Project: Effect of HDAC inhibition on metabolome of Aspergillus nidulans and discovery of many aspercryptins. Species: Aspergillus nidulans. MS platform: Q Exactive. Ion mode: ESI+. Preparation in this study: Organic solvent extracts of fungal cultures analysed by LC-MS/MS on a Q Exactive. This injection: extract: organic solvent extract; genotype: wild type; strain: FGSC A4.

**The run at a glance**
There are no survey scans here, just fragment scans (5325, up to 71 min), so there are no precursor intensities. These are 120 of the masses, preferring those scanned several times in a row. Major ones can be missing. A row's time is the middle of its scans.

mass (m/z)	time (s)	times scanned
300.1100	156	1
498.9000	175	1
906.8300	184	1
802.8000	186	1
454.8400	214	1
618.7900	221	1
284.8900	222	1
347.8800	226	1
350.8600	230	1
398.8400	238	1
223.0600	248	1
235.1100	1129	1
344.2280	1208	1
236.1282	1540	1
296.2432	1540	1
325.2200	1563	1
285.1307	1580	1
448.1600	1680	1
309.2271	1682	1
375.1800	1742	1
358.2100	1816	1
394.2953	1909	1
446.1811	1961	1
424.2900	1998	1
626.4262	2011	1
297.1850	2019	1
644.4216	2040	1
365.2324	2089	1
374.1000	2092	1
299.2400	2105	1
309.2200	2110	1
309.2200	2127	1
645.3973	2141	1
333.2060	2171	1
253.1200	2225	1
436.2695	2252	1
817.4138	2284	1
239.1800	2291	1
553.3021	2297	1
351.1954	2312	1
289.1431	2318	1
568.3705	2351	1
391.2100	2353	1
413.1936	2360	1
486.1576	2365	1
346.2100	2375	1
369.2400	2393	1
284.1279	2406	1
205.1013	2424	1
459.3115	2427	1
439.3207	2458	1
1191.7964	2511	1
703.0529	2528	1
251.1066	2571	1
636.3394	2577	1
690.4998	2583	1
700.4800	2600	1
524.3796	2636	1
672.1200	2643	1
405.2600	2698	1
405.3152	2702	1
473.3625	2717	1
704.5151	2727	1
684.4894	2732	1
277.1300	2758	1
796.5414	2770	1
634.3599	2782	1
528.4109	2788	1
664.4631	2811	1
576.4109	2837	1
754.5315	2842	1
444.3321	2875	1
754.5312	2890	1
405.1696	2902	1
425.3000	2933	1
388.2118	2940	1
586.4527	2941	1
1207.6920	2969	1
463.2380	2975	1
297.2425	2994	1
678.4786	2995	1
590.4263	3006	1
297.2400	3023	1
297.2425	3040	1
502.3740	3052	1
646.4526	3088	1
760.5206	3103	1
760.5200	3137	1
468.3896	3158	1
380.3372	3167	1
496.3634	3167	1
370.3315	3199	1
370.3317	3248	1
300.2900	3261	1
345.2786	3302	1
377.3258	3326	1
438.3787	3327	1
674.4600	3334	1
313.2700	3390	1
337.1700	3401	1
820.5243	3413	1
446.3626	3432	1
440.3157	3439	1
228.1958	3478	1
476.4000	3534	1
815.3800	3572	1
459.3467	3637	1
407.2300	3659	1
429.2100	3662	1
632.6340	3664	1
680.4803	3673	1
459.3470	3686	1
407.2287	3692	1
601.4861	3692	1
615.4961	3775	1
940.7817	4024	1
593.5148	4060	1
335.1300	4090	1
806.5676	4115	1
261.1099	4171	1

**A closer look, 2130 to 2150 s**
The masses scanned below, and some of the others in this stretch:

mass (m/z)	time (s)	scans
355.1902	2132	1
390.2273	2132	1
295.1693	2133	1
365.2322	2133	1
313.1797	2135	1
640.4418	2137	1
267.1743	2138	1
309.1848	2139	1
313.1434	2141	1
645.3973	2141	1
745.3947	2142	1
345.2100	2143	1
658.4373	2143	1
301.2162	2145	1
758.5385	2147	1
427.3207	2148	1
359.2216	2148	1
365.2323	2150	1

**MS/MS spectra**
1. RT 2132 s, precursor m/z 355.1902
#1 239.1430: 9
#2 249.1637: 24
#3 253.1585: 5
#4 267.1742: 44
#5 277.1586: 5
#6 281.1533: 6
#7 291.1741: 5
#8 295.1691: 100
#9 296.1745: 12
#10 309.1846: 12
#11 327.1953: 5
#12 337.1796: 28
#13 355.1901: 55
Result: Assigned product ions: 337.1796 C22H25O3+, 295.1691 C20H23O2+, 267.1742 C19H23O+, 249.1637 C19H21+. Composition C22H27O4+; not identified further.

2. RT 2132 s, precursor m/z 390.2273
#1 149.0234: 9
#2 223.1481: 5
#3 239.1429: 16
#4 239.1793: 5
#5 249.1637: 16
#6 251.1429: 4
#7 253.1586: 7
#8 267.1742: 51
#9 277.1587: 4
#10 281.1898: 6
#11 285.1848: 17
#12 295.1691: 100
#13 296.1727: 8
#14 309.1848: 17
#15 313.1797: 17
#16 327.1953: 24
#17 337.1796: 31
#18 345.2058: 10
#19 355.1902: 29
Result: Composition C22H32NO5+; not identified further.

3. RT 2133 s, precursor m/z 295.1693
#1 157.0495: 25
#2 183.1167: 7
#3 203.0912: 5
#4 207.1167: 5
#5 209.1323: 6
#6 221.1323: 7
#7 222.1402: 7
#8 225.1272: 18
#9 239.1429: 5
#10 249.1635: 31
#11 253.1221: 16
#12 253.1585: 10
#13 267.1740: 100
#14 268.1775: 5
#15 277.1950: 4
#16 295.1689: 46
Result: Composition C20H23O2+; not identified further.

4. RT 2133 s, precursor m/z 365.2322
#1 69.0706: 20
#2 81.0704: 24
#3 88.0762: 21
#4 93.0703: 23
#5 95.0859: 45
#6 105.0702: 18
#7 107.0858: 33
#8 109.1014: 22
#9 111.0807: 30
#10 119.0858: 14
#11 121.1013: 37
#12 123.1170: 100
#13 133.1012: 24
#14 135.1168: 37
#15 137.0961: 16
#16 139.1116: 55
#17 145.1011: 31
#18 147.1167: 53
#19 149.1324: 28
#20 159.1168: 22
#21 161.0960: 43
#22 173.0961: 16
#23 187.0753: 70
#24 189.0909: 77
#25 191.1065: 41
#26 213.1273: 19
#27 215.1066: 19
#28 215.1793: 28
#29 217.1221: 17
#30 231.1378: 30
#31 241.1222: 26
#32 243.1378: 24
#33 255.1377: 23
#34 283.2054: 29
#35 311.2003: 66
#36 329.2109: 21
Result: Assigned product ions: 189.0909 C12H13O2+, 187.0753 C12H11O2+, 123.1170 C9H15+. Ion C21H33O5+, likely [M+H]+ of C21H32O5; structure open.

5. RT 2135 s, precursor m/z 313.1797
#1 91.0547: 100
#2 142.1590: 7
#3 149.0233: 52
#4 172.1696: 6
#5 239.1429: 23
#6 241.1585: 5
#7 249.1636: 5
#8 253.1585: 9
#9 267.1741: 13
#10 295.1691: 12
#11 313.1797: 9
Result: Peaks explained: 295.1691 C20H23O2+, 267.1741 C19H23O+, 253.1585 C18H21O+, 239.1429 C17H19O+, 149.0233 C8H5O3+, 91.0547 C7H7+. Composition C20H25O3+; not identified further.

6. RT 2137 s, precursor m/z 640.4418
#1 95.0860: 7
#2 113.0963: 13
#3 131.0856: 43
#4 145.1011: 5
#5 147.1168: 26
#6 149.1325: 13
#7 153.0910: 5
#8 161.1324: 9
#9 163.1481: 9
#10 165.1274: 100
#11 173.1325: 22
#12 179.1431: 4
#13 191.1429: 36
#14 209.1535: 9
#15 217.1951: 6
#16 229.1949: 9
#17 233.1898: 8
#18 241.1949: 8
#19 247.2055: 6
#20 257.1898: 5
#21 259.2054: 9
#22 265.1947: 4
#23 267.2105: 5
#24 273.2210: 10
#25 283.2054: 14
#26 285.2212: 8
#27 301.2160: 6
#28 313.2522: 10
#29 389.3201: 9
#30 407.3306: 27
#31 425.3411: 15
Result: Fragments: 191.1429 C13H19O+, 165.1274 C11H17O+, 147.1168 C11H15+, 131.0856 C10H11+. Ion C35H62NO9+, likely [M+NH4]+ of C35H58O9; structure open.

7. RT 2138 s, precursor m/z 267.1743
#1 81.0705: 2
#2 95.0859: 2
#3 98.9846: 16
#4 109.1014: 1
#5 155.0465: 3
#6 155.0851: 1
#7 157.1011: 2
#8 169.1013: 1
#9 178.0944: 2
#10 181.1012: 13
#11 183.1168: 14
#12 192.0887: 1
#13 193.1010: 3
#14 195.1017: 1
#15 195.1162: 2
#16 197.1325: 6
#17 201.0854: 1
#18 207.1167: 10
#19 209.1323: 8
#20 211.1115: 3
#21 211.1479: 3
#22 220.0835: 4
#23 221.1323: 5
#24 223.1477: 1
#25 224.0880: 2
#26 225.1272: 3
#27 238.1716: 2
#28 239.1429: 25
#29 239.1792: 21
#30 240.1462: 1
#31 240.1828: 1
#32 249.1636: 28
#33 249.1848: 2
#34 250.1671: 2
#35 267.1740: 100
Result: Peaks explained: 249.1636 C19H21+, 239.1429 C17H19O+. Composition C19H23O+; not identified further.

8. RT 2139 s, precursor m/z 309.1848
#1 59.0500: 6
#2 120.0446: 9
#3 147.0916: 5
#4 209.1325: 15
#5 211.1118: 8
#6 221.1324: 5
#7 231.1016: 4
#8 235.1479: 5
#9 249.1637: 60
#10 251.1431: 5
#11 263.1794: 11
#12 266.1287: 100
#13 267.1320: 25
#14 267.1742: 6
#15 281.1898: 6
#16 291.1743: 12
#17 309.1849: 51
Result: Fragments: 291.1743 C21H23O+, 267.1742 C19H23O+, 263.1794 C20H23+, 249.1637 C19H21+, 211.1118 C15H15O+, 209.1325 C16H17+. Best ion formula, uncertain: C21H25O2+.

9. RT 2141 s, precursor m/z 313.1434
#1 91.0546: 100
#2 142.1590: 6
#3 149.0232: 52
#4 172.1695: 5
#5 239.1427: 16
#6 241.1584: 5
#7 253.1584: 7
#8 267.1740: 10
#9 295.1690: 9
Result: Fragment formulas: 241.1584 C17H21O+, 239.1427 C17H19O+, 149.0232 C8H5O3+, 91.0546 C7H7+. [M+H]+ of C19H20O4; probably Benzyl butyl phthalate, CCCCOC(=O)c1ccccc1C(=O)OCc1ccccc1 or a near isomer. Likely class: Benzene and substituted derivatives.
Possible structures for C19H20O4 [M+H]+ (probability):
Benzyl butyl phthalate, CCCCOC(=O)c1ccccc1C(=O)OCc1ccccc1 42%
none of these 58%

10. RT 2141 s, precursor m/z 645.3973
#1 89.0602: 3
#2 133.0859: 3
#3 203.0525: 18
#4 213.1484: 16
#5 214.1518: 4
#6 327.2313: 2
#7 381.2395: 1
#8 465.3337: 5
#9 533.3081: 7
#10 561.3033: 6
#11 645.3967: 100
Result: Elutes with scan 6, and together they fit one molecule, C35H58O9, as [M+NH4]+ there and [M+Na]+ here. The ion is then C35H58NaO9+.

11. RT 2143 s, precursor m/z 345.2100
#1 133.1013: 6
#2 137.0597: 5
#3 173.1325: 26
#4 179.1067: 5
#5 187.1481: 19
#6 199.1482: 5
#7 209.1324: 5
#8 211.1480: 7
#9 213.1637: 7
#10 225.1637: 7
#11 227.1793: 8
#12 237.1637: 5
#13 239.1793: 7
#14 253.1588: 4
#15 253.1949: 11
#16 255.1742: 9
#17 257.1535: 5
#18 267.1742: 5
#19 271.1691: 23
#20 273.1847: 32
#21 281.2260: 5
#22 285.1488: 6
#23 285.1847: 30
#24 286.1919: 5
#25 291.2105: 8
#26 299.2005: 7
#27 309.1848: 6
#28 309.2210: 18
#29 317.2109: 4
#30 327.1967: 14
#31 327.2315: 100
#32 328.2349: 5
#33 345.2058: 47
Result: Likely calcium adduct ion: CaC17H36NOCl+.

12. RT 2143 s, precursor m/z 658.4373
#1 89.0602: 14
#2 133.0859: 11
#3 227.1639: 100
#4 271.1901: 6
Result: Fragment formulas: 227.1639 C13H23O3+, 89.0602 C4H9O2+. Ion C31H64NO13+, likely [M+NH4]+ of C31H60O13; structure open.
Possible structures for C31H60O13 [M+NH4]+ (probability):
CC(=O)CCCCCCCCC(=O)OCCOCCOCCOCCOCCOCCOCCOCCOCCOCCO (in silico) 13%
C=C(CCCCCCCCC(=O)O)OCCOCCOCCOCCOCCOCCOCCOCCOCCOCCO (in silico) 4%
none of these 83%

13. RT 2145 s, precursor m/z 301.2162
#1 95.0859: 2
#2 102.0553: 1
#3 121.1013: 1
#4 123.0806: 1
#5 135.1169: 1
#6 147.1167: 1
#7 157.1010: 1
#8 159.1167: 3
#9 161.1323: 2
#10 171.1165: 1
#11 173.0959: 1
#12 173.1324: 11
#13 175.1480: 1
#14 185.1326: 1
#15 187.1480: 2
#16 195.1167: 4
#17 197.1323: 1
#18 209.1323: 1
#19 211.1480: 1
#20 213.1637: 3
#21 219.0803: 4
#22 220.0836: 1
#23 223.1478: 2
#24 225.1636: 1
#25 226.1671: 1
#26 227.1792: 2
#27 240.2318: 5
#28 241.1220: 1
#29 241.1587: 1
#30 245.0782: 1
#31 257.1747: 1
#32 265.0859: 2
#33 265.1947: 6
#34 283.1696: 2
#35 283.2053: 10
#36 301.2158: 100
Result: Fragments: 223.1478 C17H19+, 213.1637 C16H21+, 187.1480 C14H19+, 173.1324 C13H17+, 159.1167 C12H15+, 95.0859 C7H11+. Composition C20H29O2+; not identified further.

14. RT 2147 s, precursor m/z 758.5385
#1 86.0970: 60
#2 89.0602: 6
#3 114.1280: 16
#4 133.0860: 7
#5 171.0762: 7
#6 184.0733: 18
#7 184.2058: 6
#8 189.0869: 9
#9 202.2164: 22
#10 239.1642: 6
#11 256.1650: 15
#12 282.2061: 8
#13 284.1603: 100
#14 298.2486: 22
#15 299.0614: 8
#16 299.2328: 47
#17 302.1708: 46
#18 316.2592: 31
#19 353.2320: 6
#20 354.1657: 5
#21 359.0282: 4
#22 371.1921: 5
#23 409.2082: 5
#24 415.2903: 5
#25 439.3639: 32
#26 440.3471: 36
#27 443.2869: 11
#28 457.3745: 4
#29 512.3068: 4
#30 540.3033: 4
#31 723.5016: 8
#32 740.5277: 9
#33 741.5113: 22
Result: Fragment formulas: 741.5113 C37H69N6O9+, 440.3471 C19H46N5O6+, 202.2164 C12H28NO+, 86.0970 C5H12N+. Tentatively Aspercryptin A1, CCCCCCCCCCC(CO)NC(=O)C(CC(N)=O)NC(=O)C(CCCCCC)NC(=O)C(NC(=O)C(NC(=O)C(N)CO)C(C)O)C(C)CC or a related isomer (C37H71N7O9, [M+H]+).
Possible structures for C37H71N7O9 [M+H]+ (probability):
Aspercryptin A1, CCCCCCCCCCC(CO)NC(=O)C(CC(N)=O)NC(=O)C(CCCCCC)NC(=O)C(NC(=O)C(NC(=O)C(N)CO)C(C)O)C(C)CC 41%
none of these 59%

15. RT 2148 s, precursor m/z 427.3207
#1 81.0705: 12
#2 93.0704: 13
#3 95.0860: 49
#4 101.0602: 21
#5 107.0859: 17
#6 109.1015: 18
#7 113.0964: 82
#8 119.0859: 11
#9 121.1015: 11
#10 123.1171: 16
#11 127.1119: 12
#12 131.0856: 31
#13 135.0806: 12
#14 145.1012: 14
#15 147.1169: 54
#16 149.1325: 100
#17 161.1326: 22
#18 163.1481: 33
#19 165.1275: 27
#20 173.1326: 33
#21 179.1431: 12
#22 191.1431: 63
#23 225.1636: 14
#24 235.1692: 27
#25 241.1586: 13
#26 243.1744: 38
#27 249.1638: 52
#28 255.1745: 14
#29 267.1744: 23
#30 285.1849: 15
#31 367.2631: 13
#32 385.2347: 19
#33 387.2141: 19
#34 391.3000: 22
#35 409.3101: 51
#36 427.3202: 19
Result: Assigned product ions: 149.1325 C11H17+, 113.0964 C7H13O+. Composition C28H43O3+; not identified further.

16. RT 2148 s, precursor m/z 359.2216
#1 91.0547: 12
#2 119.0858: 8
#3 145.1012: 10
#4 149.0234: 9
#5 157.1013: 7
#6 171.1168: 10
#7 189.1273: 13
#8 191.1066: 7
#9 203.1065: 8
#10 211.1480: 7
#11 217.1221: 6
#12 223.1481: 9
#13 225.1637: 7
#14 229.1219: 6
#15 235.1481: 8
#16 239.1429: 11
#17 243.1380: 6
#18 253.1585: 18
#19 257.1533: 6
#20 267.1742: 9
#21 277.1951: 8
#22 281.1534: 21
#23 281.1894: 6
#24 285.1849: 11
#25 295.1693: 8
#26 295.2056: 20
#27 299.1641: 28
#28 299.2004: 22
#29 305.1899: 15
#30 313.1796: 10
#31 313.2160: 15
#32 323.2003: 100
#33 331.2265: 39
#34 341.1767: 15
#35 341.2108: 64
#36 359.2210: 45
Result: Assigned ions: 341.2108 C22H29O3+, 331.2265 C21H31O3+, 323.2003 C22H27O2+, 299.2004 C20H27O2+, 299.1641 C19H23O3+, 281.1534 C19H21O2+. Composition C22H31O4+; not identified further.

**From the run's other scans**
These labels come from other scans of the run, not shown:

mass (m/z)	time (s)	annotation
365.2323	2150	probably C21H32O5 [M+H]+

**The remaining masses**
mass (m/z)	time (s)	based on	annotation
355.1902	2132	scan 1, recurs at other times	C22H27O4+ (perhaps background, or a peak's tail)
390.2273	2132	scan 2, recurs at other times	C22H32NO5+ (perhaps background, or a peak's tail)
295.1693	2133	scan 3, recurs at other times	probably C20H23O2+ (perhaps background, or a peak's tail)
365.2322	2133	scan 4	probably C21H32O5 [M+H]+
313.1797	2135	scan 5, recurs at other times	C20H25O3+ (perhaps background, or a peak's tail)
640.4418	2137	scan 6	probably C35H58O9 [M+NH4]+
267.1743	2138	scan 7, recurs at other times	C19H23O+ (perhaps background, or a peak's tail)
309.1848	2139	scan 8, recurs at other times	tentatively C21H25O2+ (perhaps background, or a peak's tail)
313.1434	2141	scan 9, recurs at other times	likely Benzyl butyl phthalate or an isomer, C19H20O4 [M+H]+, usually a lab contaminant (perhaps background, or a peak's tail)
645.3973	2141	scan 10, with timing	probably [M+Na]+ of the molecule that gives 640.4418 (C35H58O9)
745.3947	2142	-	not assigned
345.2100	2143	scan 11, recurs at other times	probably a calcium adduct ion (perhaps background, or a peak's tail)
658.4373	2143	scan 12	probably C31H60O13 [M+NH4]+, in a PEG-type series, so probably a contaminant
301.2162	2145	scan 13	probably C20H29O2+
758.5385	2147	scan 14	tentatively Aspercryptin A1 or an isomer, C37H71N7O9 [M+H]+
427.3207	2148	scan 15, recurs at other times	C28H43O3+ (perhaps background, or a peak's tail)
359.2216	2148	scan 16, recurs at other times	C22H31O4+ (perhaps background, or a peak's tail)

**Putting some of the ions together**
- At 2137 s, 2 masses probably come from one molecule, C35H58O9: 640.4418 [M+NH4]+ and 645.3973 [M+Na]+.